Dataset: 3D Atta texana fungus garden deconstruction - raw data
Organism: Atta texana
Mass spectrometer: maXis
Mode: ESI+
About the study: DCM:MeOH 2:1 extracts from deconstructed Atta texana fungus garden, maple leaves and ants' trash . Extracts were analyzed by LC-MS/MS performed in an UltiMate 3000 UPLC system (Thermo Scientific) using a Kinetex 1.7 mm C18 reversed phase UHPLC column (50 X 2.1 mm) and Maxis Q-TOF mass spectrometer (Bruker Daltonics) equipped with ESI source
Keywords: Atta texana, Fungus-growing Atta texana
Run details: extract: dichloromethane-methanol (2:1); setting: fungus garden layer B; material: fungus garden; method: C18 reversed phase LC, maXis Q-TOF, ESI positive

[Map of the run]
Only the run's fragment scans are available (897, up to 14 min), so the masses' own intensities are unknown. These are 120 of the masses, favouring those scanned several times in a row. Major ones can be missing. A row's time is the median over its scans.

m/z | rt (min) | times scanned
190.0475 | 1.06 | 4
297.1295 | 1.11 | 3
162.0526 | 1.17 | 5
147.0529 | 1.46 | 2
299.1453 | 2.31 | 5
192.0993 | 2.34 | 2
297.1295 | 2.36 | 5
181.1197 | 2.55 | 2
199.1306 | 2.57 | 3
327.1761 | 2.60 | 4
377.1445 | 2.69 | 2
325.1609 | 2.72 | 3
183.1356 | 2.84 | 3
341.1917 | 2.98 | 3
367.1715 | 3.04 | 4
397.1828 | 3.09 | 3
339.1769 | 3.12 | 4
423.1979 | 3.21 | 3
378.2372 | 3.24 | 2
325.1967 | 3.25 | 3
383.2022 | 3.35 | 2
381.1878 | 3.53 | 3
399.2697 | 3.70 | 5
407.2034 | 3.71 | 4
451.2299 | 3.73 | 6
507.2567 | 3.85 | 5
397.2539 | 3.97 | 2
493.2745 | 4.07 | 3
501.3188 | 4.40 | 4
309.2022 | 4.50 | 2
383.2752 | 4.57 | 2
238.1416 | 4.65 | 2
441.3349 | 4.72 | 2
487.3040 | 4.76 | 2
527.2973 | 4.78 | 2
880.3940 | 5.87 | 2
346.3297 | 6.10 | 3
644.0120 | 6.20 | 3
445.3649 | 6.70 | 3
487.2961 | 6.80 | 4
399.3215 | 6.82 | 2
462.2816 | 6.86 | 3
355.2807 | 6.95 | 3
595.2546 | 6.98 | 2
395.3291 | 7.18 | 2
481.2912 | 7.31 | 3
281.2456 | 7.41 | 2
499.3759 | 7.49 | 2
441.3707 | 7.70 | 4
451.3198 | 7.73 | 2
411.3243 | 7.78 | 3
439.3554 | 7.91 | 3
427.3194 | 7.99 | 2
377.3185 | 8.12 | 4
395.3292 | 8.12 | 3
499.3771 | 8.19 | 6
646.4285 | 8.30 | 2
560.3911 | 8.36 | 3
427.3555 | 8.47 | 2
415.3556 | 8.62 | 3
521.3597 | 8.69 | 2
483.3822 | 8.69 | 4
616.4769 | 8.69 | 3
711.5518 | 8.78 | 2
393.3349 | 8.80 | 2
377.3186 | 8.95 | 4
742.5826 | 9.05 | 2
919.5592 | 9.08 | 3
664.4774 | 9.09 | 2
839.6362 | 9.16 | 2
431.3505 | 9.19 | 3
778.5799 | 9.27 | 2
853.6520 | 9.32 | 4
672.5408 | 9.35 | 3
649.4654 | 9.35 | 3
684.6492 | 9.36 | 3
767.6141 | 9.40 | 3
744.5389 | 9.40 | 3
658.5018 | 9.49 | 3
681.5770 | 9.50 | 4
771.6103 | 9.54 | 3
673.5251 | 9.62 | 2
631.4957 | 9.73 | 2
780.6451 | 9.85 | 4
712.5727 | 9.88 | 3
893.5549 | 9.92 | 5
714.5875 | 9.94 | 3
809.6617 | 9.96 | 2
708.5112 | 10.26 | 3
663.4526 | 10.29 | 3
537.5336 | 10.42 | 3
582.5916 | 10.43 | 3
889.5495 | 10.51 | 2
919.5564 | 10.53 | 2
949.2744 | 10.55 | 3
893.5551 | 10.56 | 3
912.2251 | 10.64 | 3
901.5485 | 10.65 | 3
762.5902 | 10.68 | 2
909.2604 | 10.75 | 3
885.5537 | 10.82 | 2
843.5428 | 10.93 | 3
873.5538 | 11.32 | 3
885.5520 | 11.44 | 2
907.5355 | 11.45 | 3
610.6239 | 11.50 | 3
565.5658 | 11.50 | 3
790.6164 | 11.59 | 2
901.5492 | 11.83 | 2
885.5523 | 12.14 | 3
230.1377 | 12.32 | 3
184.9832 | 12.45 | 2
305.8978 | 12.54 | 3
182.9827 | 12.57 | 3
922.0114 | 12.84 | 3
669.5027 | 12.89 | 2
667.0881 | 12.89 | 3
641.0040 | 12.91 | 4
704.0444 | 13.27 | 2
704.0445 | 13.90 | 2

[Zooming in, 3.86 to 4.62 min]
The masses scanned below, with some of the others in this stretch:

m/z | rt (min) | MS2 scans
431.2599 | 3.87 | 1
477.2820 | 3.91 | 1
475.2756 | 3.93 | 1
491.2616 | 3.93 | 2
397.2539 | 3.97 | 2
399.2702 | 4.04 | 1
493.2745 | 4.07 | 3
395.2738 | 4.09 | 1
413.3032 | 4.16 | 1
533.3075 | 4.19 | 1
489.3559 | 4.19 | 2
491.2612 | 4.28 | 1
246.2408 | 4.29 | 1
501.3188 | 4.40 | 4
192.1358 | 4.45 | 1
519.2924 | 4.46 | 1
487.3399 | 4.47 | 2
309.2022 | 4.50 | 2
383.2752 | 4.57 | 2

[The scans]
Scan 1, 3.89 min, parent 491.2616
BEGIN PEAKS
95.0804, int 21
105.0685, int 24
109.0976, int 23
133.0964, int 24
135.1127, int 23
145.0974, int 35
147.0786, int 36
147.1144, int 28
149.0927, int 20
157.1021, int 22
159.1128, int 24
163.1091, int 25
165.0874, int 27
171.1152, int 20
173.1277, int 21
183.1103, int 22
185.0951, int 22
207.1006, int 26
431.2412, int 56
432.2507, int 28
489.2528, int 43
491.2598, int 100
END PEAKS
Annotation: Best ion formula, uncertain: C25H40NaO8+.

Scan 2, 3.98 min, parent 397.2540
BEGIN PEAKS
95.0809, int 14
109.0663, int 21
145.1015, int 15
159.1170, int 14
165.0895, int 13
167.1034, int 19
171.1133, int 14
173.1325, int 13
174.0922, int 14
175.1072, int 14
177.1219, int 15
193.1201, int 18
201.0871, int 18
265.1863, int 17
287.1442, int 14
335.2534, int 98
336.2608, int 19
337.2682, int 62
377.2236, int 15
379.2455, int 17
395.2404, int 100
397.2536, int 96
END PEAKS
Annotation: Small ions: 173.1325 C13H17+, 159.1170 C12H15+, 145.1015 C11H13+. Candidate ion formulas, none certain: C17H37N2O8+, score 0.22.

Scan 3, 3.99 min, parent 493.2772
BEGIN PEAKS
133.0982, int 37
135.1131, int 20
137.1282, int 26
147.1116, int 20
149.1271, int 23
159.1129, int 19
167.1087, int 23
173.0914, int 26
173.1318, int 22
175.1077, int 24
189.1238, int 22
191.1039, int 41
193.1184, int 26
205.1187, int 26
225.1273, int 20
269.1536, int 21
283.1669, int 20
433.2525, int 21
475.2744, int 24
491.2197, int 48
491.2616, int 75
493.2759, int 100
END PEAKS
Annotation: Best ion formula, uncertain: C25H42NaO8+.

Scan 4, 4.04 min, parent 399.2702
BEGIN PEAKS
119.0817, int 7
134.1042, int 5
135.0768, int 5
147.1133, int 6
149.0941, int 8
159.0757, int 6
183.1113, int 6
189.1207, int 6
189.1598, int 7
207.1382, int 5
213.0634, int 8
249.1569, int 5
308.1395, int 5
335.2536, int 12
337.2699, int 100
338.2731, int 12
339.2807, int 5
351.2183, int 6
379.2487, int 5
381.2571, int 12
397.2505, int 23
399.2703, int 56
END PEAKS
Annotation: Best ion formula, uncertain: C20H40NaO6+. A better scan would help confirm this. Estimated probability 0.79.
Peaks: m/z 149.0941 C8H14NaO+; m/z 207.1382 C13H19O2+; m/z 335.2536 C19H36NaO3+; m/z 337.2699 C19H38NaO3+; m/z 399.2703 C20H40NaO6+ (precursor)

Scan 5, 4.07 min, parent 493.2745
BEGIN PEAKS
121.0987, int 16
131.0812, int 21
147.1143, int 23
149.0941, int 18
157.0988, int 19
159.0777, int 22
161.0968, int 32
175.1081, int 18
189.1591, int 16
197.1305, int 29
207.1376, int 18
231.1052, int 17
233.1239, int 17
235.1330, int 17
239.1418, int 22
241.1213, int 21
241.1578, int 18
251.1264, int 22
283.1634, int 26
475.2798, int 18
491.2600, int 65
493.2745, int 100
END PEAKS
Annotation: Best ion formula, uncertain: C25H42NaO8+. A better scan would help confirm this. Estimated probability 0.86.
Peaks: m/z 149.0941 C8H14NaO+; m/z 159.0777 C9H12NaO+; m/z 161.0968 C11H13O+; m/z 207.1376 C13H19O2+; m/z 235.1330 C14H19O3+; m/z 239.1418 C17H19O+; m/z 241.1213 C16H17O2+; m/z 241.1578 C17H21O+; m/z 493.2745 C25H42NaO8+ (precursor)

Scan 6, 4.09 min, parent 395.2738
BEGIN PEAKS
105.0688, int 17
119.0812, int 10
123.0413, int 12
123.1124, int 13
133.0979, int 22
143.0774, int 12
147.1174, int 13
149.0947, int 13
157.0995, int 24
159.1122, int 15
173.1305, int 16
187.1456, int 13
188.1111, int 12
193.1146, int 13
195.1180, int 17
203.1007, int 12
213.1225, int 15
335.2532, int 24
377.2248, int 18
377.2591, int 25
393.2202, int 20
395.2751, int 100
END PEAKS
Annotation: Best ion formula, uncertain: C21H40NaO5+. Another ion of the same compound would help confirm this.

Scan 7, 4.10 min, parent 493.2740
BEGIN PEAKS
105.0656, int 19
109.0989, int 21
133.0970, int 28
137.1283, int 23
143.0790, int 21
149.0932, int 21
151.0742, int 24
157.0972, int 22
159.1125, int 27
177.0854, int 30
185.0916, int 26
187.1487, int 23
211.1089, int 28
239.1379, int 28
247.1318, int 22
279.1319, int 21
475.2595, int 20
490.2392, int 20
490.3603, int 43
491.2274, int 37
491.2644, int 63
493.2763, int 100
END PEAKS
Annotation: Best ion formula, uncertain: C25H42NaO8+. A better scan would help confirm this.

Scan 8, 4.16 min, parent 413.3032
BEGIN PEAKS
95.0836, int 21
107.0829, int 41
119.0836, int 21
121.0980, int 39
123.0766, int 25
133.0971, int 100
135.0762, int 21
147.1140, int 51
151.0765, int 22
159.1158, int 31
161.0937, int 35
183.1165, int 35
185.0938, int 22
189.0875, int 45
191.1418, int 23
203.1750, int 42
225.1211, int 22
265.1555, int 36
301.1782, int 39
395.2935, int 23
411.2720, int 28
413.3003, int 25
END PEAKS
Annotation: Best ion formula, uncertain: C27H41O3+. Some main peaks are unassigned, so the spectrum may be mixed.

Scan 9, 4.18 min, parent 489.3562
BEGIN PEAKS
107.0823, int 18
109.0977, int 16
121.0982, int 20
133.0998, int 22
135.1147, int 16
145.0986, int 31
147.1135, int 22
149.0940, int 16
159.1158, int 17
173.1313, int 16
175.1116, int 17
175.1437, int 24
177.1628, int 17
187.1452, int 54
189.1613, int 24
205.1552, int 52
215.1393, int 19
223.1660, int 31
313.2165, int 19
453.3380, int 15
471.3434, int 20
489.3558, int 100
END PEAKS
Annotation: The ion is C30H49O5+. A better scan would help confirm this. Some main peaks are unassigned, so the spectrum may be mixed.

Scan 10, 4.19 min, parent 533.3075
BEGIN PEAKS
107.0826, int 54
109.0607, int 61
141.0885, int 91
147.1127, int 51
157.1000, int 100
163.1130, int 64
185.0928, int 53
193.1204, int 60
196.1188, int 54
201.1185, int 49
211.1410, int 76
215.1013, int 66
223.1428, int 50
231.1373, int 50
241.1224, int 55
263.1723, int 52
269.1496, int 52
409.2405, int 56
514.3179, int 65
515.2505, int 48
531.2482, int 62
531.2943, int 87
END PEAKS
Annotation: Best ion formula, uncertain: C30H45O8+. A better scan would help confirm this. Some main peaks are unassigned, so the spectrum may be mixed.

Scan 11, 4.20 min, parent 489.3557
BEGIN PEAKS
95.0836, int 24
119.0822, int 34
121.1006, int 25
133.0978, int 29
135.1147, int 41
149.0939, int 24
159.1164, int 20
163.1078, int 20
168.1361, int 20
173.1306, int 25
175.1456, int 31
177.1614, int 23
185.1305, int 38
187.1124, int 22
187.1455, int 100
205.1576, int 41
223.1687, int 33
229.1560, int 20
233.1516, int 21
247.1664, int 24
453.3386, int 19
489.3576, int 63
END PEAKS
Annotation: The ion is C30H49O5+. A better scan would help confirm this. Some main peaks are unassigned, so the spectrum may be mixed.

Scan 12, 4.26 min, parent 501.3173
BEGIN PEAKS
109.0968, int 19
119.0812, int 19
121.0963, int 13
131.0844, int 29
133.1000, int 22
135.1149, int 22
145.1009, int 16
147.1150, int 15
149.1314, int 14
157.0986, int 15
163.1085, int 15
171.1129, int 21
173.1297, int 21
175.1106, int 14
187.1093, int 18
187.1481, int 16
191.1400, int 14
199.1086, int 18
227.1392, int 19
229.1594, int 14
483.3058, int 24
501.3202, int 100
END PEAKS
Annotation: Best ion formula, uncertain: C28H46NaO6+. Estimated probability 0.80.
Peaks: m/z 145.1009 C11H13+; m/z 149.1314 C11H17+; m/z 163.1085 C9H16NaO+; m/z 175.1106 C12H15O+; m/z 187.1093 C11H16NaO+; m/z 187.1481 C14H19+; m/z 191.1400 C11H20NaO+; m/z 199.1086 C12H16NaO+; m/z 227.1392 C14H20NaO+; m/z 229.1594 C16H21O+; m/z 483.3058 C28H44NaO5+; m/z 501.3202 C28H46NaO6+ (precursor)

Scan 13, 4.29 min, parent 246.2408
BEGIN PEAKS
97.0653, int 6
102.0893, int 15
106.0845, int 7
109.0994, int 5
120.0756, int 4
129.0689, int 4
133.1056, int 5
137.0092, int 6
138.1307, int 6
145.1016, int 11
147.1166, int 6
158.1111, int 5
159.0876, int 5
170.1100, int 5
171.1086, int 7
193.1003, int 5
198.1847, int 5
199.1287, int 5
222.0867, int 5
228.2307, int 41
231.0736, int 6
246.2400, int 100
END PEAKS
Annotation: Neutral losses: H2O to 228.2307.

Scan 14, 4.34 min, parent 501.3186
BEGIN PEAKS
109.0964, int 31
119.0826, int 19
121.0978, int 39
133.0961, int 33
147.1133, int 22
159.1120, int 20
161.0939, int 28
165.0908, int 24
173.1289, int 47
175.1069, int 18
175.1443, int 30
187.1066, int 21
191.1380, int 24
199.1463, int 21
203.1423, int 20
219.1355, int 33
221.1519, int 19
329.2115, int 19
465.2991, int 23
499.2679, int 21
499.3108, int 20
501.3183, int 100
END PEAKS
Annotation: Best ion formula, uncertain: C30H45O6+. A better scan would help confirm this. Some main peaks are unassigned, so the spectrum may be mixed.

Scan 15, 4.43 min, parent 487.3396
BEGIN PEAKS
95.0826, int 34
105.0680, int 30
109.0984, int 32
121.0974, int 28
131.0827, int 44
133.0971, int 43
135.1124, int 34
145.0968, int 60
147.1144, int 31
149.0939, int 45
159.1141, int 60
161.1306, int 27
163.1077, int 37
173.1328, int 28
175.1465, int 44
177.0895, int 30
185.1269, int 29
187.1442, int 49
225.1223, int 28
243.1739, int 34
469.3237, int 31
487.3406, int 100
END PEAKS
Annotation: The ion is C30H47O5+. Some main peaks are unassigned, so the spectrum may be mixed.

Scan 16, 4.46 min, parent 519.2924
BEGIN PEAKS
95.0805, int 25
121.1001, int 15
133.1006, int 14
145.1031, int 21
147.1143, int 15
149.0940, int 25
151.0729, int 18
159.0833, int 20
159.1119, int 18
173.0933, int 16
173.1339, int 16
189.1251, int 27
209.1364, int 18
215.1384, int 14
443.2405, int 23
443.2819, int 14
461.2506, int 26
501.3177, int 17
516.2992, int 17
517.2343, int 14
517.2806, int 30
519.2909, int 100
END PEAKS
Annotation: Best ion formula, uncertain: C27H44NaO8+.

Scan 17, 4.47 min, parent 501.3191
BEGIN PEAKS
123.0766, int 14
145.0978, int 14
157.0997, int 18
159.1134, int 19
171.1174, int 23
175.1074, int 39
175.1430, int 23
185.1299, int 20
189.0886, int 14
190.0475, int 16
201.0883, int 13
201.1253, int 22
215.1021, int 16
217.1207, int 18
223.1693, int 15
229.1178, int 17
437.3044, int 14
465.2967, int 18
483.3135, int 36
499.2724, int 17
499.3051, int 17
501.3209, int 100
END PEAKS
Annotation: The ion is C30H45O6+. A better scan would help confirm this. Some main peaks are unassigned, so the spectrum may be mixed.

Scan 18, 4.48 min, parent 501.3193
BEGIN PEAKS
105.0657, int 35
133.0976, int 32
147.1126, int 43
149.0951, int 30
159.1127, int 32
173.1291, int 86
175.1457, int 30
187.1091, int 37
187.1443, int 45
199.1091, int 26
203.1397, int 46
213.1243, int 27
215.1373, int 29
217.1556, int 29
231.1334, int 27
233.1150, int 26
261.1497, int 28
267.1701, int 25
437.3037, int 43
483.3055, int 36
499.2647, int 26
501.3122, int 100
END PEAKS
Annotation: Neutral losses: CH2O2 + H2O to 437.3037. Small ions: 159.1127 C7H15N2O2+, 147.1126 C6H15N2O2+, 105.0657 C3H9N2O2+.

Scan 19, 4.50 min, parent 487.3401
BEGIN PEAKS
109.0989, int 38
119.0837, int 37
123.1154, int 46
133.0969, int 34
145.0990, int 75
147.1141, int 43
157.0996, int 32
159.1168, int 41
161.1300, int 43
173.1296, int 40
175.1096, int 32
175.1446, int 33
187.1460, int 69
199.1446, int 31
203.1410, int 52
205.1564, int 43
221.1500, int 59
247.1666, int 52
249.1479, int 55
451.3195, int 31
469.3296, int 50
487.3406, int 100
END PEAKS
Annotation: The ion is C30H47O5+. A better scan would help confirm this. Some main peaks are unassigned, so the spectrum may be mixed.

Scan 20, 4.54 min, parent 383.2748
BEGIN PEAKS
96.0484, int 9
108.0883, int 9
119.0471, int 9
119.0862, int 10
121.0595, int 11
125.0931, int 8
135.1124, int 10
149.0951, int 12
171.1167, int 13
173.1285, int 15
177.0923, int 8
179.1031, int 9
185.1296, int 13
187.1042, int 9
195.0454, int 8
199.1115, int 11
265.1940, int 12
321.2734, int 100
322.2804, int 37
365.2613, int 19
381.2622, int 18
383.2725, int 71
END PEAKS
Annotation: Small ions: 171.1167 C13H15+, 135.1124 C5H15N2O2+, 119.0862 C9H11+.

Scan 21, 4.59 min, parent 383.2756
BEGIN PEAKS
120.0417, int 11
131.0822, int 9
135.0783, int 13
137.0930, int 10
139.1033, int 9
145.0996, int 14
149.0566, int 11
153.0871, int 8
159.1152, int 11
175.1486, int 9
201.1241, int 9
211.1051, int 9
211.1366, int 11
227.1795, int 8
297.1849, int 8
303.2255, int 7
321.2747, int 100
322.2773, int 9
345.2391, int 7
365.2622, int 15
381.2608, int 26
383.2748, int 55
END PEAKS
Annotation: Best ion formula, uncertain: C20H40NaO5+. Another ion of the same compound would help confirm this. Estimated probability 0.71.
Peaks: m/z 135.0783 C7H12NaO+; m/z 137.0930 C7H14NaO+; m/z 175.1486 C13H19+; m/z 227.1795 C17H23+; m/z 321.2747 C19H38NaO2+; m/z 383.2748 C20H40NaO5+ (precursor)

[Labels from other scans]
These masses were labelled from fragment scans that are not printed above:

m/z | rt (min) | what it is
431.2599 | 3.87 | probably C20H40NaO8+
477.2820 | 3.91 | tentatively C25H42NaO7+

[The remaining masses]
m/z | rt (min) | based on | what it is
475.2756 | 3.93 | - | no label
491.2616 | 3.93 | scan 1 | tentatively C25H40NaO8+
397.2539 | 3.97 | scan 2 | no label
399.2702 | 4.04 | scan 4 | tentatively C20H40NaO6+
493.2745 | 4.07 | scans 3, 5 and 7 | tentatively C25H42NaO8+
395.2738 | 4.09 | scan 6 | tentatively C21H40NaO5+
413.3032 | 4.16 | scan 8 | tentatively C27H41O3+ (the spectrum may be mixed)
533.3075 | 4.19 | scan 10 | tentatively C30H45O8+ (the spectrum may be mixed)
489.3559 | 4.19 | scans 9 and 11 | probably C30H49O5+ (the spectrum may be mixed)
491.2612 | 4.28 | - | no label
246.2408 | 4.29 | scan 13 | no label
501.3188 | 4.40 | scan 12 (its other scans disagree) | tentatively C28H46NaO6+
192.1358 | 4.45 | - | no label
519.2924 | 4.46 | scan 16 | tentatively C27H44NaO8+
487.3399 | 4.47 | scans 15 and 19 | probably C30H47O5+ (the spectrum may be mixed)
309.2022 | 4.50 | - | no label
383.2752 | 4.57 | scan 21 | tentatively C20H40NaO5+